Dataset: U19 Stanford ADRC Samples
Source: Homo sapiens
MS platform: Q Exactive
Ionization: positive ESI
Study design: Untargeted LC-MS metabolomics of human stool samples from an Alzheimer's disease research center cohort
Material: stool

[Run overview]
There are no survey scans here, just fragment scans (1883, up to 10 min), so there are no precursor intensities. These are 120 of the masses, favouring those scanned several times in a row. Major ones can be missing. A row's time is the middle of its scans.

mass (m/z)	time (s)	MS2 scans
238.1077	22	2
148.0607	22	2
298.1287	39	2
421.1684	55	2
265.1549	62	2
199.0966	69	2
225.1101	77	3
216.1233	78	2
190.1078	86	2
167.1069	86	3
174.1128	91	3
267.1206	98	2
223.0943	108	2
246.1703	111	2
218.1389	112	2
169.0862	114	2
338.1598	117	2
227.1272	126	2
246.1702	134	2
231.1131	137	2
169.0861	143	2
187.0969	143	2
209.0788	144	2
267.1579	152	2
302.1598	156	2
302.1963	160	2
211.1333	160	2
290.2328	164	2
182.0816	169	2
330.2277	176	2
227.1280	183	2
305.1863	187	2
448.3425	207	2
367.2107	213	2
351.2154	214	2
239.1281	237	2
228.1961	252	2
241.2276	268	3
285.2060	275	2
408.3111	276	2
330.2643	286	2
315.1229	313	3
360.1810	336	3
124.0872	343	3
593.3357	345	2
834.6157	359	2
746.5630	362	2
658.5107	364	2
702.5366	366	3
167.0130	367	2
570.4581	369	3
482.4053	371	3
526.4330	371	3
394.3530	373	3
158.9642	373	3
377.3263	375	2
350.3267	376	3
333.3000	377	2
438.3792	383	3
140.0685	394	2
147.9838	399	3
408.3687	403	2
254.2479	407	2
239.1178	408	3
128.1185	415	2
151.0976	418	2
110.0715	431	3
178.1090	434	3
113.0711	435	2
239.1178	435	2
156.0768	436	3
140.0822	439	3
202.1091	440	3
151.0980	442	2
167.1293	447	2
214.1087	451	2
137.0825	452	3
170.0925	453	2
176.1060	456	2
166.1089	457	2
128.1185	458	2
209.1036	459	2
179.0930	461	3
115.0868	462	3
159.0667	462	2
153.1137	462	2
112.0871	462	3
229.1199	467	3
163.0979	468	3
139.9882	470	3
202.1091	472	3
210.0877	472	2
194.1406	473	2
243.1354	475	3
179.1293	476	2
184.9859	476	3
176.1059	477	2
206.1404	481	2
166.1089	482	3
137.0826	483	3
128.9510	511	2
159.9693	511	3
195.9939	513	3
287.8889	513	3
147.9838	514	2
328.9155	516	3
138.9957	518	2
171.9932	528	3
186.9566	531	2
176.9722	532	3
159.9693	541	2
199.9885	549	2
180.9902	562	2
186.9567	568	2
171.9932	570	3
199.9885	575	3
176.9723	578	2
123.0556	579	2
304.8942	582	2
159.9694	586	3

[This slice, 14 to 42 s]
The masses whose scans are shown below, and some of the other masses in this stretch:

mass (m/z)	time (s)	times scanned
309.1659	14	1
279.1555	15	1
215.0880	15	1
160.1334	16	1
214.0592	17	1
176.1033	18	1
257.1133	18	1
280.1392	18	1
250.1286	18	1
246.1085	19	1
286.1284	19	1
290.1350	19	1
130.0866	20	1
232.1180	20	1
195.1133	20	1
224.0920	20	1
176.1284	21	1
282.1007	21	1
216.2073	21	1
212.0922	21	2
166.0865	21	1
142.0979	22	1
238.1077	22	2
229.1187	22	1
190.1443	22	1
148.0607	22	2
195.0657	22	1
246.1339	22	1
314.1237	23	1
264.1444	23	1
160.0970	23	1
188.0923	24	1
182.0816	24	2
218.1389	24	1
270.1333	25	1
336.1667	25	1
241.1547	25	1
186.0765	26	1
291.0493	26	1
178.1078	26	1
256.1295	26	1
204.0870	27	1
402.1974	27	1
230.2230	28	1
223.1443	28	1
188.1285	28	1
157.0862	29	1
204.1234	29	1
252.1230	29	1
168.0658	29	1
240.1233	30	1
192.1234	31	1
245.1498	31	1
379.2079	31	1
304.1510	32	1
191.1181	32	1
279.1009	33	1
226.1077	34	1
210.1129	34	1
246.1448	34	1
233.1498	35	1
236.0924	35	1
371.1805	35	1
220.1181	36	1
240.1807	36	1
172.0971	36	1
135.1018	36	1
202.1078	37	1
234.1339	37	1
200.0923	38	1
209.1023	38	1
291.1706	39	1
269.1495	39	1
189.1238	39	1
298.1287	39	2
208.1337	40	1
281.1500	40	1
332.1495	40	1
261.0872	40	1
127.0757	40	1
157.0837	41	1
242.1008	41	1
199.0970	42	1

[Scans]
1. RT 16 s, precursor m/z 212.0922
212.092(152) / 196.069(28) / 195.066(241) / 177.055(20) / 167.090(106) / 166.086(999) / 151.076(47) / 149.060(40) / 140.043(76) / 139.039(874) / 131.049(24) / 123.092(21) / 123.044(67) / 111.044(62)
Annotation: [M+H]+ of methyldopa (C10H13NO4); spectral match. OC(=O)C(C)(N)Cc1ccc(O)c(O)c1

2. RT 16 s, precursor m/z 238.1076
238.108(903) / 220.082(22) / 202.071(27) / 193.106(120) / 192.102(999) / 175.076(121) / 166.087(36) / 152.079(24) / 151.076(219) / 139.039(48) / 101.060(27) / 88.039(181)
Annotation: Composition C12H16NO4+; not identified further. Confidence 1.00. Likely class: Tetrahydroisoquinolines.

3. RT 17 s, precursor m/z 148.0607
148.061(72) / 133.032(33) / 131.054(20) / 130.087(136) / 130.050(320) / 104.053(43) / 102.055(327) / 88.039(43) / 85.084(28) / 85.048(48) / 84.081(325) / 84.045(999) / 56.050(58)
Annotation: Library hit: glutamic acid; C5H9NO4; [M+H]+; NC(CCC(=O)O)C(=O)O.

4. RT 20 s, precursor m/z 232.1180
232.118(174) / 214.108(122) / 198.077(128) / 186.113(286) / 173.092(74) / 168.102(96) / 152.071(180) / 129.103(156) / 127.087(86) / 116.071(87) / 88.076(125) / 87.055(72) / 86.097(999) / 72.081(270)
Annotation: Composition C10H18NO5+; not identified further. Confidence 1.00.

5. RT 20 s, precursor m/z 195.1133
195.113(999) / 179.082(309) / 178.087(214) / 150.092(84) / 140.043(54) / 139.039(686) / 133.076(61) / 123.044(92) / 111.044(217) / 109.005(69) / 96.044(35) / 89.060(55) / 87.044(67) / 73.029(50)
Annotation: Precursor loses NH3 to 178.087, CH3NO to 150.092. Ion formula probably C10H15N2O2+. Confidence 0.82.

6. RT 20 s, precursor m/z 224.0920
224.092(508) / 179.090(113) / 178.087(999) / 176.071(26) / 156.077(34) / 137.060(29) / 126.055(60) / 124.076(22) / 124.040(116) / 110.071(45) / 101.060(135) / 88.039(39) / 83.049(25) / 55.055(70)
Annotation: Precursor loses CH2O2 to 178.087. Likely formula C11H13NO4 ([M+H]+, ion C11H14NO4+). This scan alone may not settle the call. Confidence 0.85.

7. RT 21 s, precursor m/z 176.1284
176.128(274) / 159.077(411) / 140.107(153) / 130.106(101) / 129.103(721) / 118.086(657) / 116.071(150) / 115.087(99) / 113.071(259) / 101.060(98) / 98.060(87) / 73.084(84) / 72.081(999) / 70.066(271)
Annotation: Likely formula C8H17NO3 ([M+H]+, ion C8H18NO3+). Confidence 0.96.
Candidates for C8H17NO3 [M+H]+, with the chance of each: 5-(2-hydroxypropylamino)pentanoic acid, CC(O)CNCCCCC(=O)O 33%; 5-(1-hydroxypropan-2-ylamino)pentanoic acid, CC(CO)NCCCCC(=O)O 6%; something else 61%

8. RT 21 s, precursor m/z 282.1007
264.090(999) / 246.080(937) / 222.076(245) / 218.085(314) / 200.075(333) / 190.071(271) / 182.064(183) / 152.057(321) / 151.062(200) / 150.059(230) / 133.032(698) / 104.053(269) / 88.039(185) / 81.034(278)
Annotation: Precursor loses H2O to 264.090, 2 H2O to 246.080, CH2O2 + H2O to 218.085, C5H8O4 to 150.059. Likely formula C10H19NO6S ([M+H]+, ion C10H20NO6S+). This scan alone may not settle the call. Confidence 0.80.

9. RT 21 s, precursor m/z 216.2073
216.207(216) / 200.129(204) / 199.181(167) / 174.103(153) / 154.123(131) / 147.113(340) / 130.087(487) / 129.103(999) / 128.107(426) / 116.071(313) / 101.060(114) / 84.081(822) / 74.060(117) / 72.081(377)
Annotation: Likely formula C11H25N3O ([M+H]+, ion C11H26N3O+). Confidence 0.98.

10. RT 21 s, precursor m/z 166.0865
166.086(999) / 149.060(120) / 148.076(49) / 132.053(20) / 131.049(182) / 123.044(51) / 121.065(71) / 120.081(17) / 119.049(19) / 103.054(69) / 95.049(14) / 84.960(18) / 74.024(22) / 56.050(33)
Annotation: Composition C9H12NO2+; not identified further. Confidence 1.00.

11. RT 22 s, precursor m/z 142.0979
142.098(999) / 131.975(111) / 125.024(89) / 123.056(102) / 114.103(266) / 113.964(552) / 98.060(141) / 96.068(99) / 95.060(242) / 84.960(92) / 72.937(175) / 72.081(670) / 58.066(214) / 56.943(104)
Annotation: Composition C6H12N3O+; not identified further. Confidence 0.95.
Candidates for C6H11N3O [M+H]+, with the chance of each: 2-imino-1,5,5-trimethylimidazolidin-4-one, CN1C(=N)NC(=O)C1(C)C 31%; something else 69%

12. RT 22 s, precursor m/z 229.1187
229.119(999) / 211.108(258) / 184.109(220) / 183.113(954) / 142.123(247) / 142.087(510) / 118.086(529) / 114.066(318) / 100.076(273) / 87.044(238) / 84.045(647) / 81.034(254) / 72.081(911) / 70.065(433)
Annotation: Appears at about the same time as scan 1, and the two masses fit one molecule, C10H13NO4, as [M+H]+ there and [M+NH4]+ here. So this ion is probably C10H17N2O4+.

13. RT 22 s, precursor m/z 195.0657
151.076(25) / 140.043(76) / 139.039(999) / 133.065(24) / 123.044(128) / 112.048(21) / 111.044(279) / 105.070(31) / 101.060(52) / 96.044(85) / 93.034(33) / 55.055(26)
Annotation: Elutes with scan 1, and together they fit one molecule, C10H13NO4, as [M+H]+ there and [M+H-NH3]+ here. The ion is then C10H11O4+.

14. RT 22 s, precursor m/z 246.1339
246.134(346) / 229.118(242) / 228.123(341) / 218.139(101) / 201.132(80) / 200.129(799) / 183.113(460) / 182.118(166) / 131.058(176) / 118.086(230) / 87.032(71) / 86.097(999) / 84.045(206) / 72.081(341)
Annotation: Composition C11H20NO5+; not identified further. Confidence 0.95. Likely class: Carboxylic acids and derivatives.

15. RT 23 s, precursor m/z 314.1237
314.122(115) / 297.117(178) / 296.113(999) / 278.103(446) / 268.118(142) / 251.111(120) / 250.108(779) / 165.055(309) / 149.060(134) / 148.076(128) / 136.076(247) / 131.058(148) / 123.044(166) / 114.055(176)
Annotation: Likely formula C14H19NO7 ([M+H]+, ion C14H20NO7+). Confidence 0.98.
Candidates for C14H19NO7 [M+H]+, with the chance of each: O=C(O)C(Cc1ccc(O)cc1)NCC1(O)OCC(O)C1O (in silico) 13%; O=C(O)C(Cc1ccc(O)cc1)NCC(=O)C(O)C(O)CO (in silico) 6%; something else 81%

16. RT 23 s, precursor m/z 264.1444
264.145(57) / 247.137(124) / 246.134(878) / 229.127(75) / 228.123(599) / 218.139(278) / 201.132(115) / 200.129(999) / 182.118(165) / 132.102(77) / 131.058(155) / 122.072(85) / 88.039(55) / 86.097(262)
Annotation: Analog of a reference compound (CC(C)CC(NC(C=O)C(O)C(O)C(O)CO)C(=O)O); mass difference -30.0106, -CH2O. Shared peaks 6, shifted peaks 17. So [M+H]+ of C11H21NO6. Treat the relationship as a lead only.

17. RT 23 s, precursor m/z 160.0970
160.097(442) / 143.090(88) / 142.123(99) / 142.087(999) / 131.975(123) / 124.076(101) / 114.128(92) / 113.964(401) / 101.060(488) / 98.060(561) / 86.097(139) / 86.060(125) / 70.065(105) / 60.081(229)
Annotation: Likely formula C7H13NO3 ([M+H]+, ion C7H14NO3+). Confidence 0.93.
Candidates for C7H13NO3 [M+H]+, with the chance of each: 1-(2,3-dihydroxypropyl)pyrrolidin-2-one, O=C1CCCN1CC(O)CO (in silico) 12%; something else 88%

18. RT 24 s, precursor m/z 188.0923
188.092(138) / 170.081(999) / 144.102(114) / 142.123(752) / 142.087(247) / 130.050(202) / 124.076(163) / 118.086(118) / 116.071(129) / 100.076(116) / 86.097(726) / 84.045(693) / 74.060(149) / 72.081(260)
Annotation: Composition C8H14NO4+; not identified further. Confidence 0.98.

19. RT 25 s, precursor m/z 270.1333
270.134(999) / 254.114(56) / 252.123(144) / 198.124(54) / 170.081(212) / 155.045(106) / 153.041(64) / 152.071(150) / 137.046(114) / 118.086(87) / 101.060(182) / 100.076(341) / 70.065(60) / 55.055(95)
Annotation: Precursor loses H2O to 252.123. Ion formula probably C13H20NO5+. This ion alone may not settle the call. Confidence 0.84.

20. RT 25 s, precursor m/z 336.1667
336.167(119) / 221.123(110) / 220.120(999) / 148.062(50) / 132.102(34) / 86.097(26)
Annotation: Likely formula C15H21N5O4 ([M+H]+, ion C15H22N5O4+). Confidence 0.93. Likely class: Purine nucleosides.

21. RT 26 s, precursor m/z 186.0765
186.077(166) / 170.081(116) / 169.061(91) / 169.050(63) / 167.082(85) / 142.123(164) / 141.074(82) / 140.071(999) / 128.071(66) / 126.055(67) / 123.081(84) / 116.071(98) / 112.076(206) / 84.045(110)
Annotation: Composition C8H12NO4+; not identified further. Confidence 1.00.
Candidates for C8H11NO4 [M+H]+, with the chance of each: 1-(2-oxopropanoyl)pyrrolidine-2-carboxylic acid, CC(=O)C(=O)N1CCCC1C(=O)O 23%; something else 77%

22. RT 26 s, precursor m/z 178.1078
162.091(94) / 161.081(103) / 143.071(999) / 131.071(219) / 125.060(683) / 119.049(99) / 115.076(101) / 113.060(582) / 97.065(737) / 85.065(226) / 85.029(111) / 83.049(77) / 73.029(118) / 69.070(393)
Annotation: Likely formula C7H12O4 ([M+NH4]+, ion C7H16NO4+). Confidence 0.97.

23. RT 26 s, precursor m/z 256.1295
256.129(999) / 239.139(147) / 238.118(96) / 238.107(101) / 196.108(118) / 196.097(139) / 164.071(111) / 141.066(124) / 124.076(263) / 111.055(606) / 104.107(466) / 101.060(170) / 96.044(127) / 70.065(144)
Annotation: Likely formula C11H17N3O4 ([M+H]+, ion C11H18N3O4+). Confidence 0.84.

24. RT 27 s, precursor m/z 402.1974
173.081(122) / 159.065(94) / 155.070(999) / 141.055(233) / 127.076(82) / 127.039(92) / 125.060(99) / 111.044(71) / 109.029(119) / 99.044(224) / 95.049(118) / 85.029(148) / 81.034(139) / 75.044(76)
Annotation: Likely formula C15H28O11 ([M+NH4]+, ion C15H32NO11+). Confidence 0.98.

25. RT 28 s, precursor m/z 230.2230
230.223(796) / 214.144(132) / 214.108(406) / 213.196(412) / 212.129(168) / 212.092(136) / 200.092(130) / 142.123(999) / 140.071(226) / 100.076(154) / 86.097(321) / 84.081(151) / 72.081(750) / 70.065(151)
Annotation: Likely formula C12H27N3O ([M+H]+, ion C12H28N3O+). Confidence 0.93.

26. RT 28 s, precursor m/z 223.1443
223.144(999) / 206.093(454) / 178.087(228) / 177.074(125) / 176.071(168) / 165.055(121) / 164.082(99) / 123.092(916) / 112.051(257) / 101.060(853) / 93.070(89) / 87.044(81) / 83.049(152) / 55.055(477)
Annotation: Composition C12H19N2O2+; not identified further. Confidence 0.96.

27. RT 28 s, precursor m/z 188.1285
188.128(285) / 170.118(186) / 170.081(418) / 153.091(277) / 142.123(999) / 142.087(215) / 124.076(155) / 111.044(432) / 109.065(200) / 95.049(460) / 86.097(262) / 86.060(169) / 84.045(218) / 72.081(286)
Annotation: Likely formula C9H17NO3 ([M+H]+, ion C9H18NO3+). Confidence 0.91.

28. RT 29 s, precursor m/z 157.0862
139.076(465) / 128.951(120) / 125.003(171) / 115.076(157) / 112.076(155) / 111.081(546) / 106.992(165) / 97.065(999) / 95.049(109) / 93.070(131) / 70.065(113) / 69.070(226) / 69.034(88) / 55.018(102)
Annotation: The ion is best explained as C8H13O3+.

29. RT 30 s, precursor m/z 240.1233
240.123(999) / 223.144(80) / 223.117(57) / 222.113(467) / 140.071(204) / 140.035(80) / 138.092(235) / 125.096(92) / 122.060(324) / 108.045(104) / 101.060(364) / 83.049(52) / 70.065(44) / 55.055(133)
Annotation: Composition C12H18NO4+; not identified further. Confidence 0.99.

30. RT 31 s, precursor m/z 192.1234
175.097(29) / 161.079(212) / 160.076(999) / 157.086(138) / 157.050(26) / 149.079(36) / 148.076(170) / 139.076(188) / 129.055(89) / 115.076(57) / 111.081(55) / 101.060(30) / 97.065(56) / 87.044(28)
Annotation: Precursor loses H2O + NH3 to 157.086. Likely formula C8H14O4 ([M+NH4]+, ion C8H18NO4+). Some main peaks are unassigned, so the spectrum may be mixed.

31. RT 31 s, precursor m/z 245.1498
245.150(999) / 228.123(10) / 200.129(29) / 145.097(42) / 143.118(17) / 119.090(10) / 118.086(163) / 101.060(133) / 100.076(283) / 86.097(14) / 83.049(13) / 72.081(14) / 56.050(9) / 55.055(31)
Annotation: Composition C11H21N2O4+; not identified further. Confidence 0.98.

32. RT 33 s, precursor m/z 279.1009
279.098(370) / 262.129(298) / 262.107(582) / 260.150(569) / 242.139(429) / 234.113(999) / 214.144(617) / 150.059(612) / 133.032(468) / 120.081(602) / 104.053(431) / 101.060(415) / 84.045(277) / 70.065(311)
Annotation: Precursor loses C5H7NO3 to 150.059. Ion formula probably C10H19N2O5S+. This scan alone may not settle the call. Confidence 0.75.

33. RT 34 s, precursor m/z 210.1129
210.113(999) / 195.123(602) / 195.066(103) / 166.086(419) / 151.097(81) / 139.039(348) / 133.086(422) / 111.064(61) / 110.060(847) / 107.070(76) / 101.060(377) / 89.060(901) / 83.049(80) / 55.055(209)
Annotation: Composition C11H16NO3+; not identified further. This scan alone may not settle the call. Confidence 0.91.

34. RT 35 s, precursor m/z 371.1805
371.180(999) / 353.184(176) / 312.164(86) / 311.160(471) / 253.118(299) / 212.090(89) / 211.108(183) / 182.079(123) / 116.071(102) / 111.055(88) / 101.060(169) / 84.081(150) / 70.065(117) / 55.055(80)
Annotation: Precursor loses C2H4O2 to 311.160. Fragments with one fitting formula: 116.071 C5H10NO2+, 111.055 C5H7N2O+, 101.060 C5H9O2+, 84.081 C5H10N+, 70.065 C4H8N+. No confident formula. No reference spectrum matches.

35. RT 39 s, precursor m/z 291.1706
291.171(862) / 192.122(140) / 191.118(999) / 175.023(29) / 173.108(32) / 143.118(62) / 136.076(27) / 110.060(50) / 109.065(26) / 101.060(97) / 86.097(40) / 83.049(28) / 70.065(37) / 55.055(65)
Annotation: Likely formula C16H22N2O3 ([M+H]+, ion C16H23N2O3+). This scan alone may not settle the call. Confidence 0.71.

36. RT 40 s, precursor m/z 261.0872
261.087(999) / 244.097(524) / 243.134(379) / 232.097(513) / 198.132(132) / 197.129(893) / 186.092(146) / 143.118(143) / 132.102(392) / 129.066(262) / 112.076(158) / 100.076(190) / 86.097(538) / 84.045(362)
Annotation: Ion formula probably C13H13N2O4+. This spectrum alone may not be enough to confirm it. Some main peaks are unassigned, so the spectrum may be mixed.

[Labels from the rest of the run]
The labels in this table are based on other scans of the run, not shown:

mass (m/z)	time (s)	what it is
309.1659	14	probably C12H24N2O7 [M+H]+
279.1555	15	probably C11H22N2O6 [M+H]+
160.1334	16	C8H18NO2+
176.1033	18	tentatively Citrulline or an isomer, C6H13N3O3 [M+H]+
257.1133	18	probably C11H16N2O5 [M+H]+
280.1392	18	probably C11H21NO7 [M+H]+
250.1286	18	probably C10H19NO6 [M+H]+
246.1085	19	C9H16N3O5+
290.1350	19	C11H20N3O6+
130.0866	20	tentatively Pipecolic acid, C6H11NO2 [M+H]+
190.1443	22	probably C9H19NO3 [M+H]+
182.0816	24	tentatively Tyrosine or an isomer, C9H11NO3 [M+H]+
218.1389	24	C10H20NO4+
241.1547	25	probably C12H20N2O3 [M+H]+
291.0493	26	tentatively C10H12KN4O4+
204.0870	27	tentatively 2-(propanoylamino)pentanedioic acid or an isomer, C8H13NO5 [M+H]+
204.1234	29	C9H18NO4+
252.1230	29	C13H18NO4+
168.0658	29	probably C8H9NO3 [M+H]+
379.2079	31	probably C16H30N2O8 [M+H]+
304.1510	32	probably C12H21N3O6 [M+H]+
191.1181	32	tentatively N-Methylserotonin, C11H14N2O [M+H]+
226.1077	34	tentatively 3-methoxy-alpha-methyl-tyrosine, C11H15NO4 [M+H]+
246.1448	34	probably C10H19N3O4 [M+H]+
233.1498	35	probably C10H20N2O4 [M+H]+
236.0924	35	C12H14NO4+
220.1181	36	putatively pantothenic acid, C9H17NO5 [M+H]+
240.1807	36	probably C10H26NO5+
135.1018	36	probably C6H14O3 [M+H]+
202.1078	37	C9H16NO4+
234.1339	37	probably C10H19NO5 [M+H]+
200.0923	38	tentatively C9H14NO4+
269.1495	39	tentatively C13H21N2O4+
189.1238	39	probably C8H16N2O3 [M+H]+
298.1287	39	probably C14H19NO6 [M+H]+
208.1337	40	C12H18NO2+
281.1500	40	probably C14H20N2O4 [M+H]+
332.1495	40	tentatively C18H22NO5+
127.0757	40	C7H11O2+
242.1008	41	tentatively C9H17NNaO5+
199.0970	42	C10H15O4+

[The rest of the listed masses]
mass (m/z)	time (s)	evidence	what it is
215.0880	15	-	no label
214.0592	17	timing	probably [M+K]+ of the molecule that gives 176.1033 (tentatively Citrulline or an isomer)
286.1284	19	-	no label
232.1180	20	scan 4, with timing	probably [M+H-H2O]+ of the molecule that gives 250.1286 (C10H19NO6)
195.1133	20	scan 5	tentatively C10H15N2O2+
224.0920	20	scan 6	probably C11H13NO4 [M+H]+
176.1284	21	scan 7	probably C8H17NO3 [M+H]+
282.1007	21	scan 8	probably C10H19NO6S [M+H]+
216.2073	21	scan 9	probably C11H25N3O [M+H]+
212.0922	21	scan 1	putatively methyldopa, C10H13NO4 [M+H]+
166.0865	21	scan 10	C9H12NO2+
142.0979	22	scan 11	C6H12N3O+
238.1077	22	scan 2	C12H16NO4+
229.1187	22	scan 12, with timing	probably [M+NH4]+ of the molecule that gives 212.0922 (putatively methyldopa)
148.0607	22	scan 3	putatively glutamic acid, C5H9NO4 [M+H]+
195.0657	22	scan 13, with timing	probably [M+H-NH3]+ of the molecule that gives 212.0922 (putatively methyldopa)
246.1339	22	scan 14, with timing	probably [M+H-H2O]+ of the molecule that gives 264.1444 (C11H21NO6)
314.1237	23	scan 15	probably C14H19NO7 [M+H]+
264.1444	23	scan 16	probably C11H21NO6 [M+H]+
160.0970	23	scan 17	probably C7H13NO3 [M+H]+
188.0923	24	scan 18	C8H14NO4+
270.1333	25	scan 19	tentatively C13H20NO5+
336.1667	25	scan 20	probably C15H21N5O4 [M+H]+
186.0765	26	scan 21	C8H12NO4+
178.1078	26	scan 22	probably C7H12O4 [M+NH4]+
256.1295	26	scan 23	probably C11H17N3O4 [M+H]+
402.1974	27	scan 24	probably C15H28O11 [M+NH4]+
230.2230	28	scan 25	probably C12H27N3O [M+H]+
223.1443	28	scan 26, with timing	probably [M+H-H2O]+ of the molecule that gives 241.1547 (C12H20N2O3)
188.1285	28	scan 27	probably C9H17NO3 [M+H]+
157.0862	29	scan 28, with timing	probably [M+H-H2O]+ of the molecule that gives 192.1234 (C8H14O4)
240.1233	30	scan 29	C12H18NO4+
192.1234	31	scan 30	probably C8H14O4 [M+NH4]+ (the spectrum may be mixed)
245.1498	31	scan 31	C11H21N2O4+
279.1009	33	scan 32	tentatively C10H19N2O5S+
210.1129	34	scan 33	probably C11H16NO3+
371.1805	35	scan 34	no label
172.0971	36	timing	probably [M+H-NH3]+ of the molecule that gives 189.1238 (C8H16N2O3)
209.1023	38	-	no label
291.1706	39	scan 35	probably C16H22N2O3 [M+H]+
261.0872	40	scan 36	tentatively C13H13N2O4+ (the spectrum may be mixed)
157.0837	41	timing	probably [M+Na]+ of the molecule that gives 135.1018 (C6H14O3)

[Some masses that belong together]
- At 18 s, 2 masses probably come from one molecule, tentatively Citrulline or an isomer (C6H13N3O3): 176.1033 [M+H]+ and 214.0592 [M+K]+.
- At 18 s, 2 masses probably come from one molecule, C10H19NO6: 250.1286 [M+H]+ and 232.1180 [M+H-H2O]+.
- At 21 s, 3 masses probably come from one molecule, putatively methyldopa (C10H13NO4): 212.0922 [M+H]+, 229.1187 [M+NH4]+ and 195.0657 [M+H-NH3]+.
- At 23 s, 2 masses probably come from one molecule, C11H21NO6: 264.1444 [M+H]+ and 246.1339 [M+H-H2O]+.
- At 25 s, 2 masses probably come from one molecule, C12H20N2O3: 241.1547 [M+H]+ and 223.1443 [M+H-H2O]+.
- At 31 s, 2 masses probably come from one molecule, C8H14O4: 192.1234 [M+NH4]+ and 157.0862 [M+H-H2O]+.
- At 36 s, 2 masses probably come from one molecule, C6H14O3: 135.1018 [M+H]+ and 157.0837 [M+Na]+.
- At 39 s, 2 masses probably come from one molecule, C8H16N2O3: 189.1238 [M+H]+ and 172.0971 [M+H-NH3]+.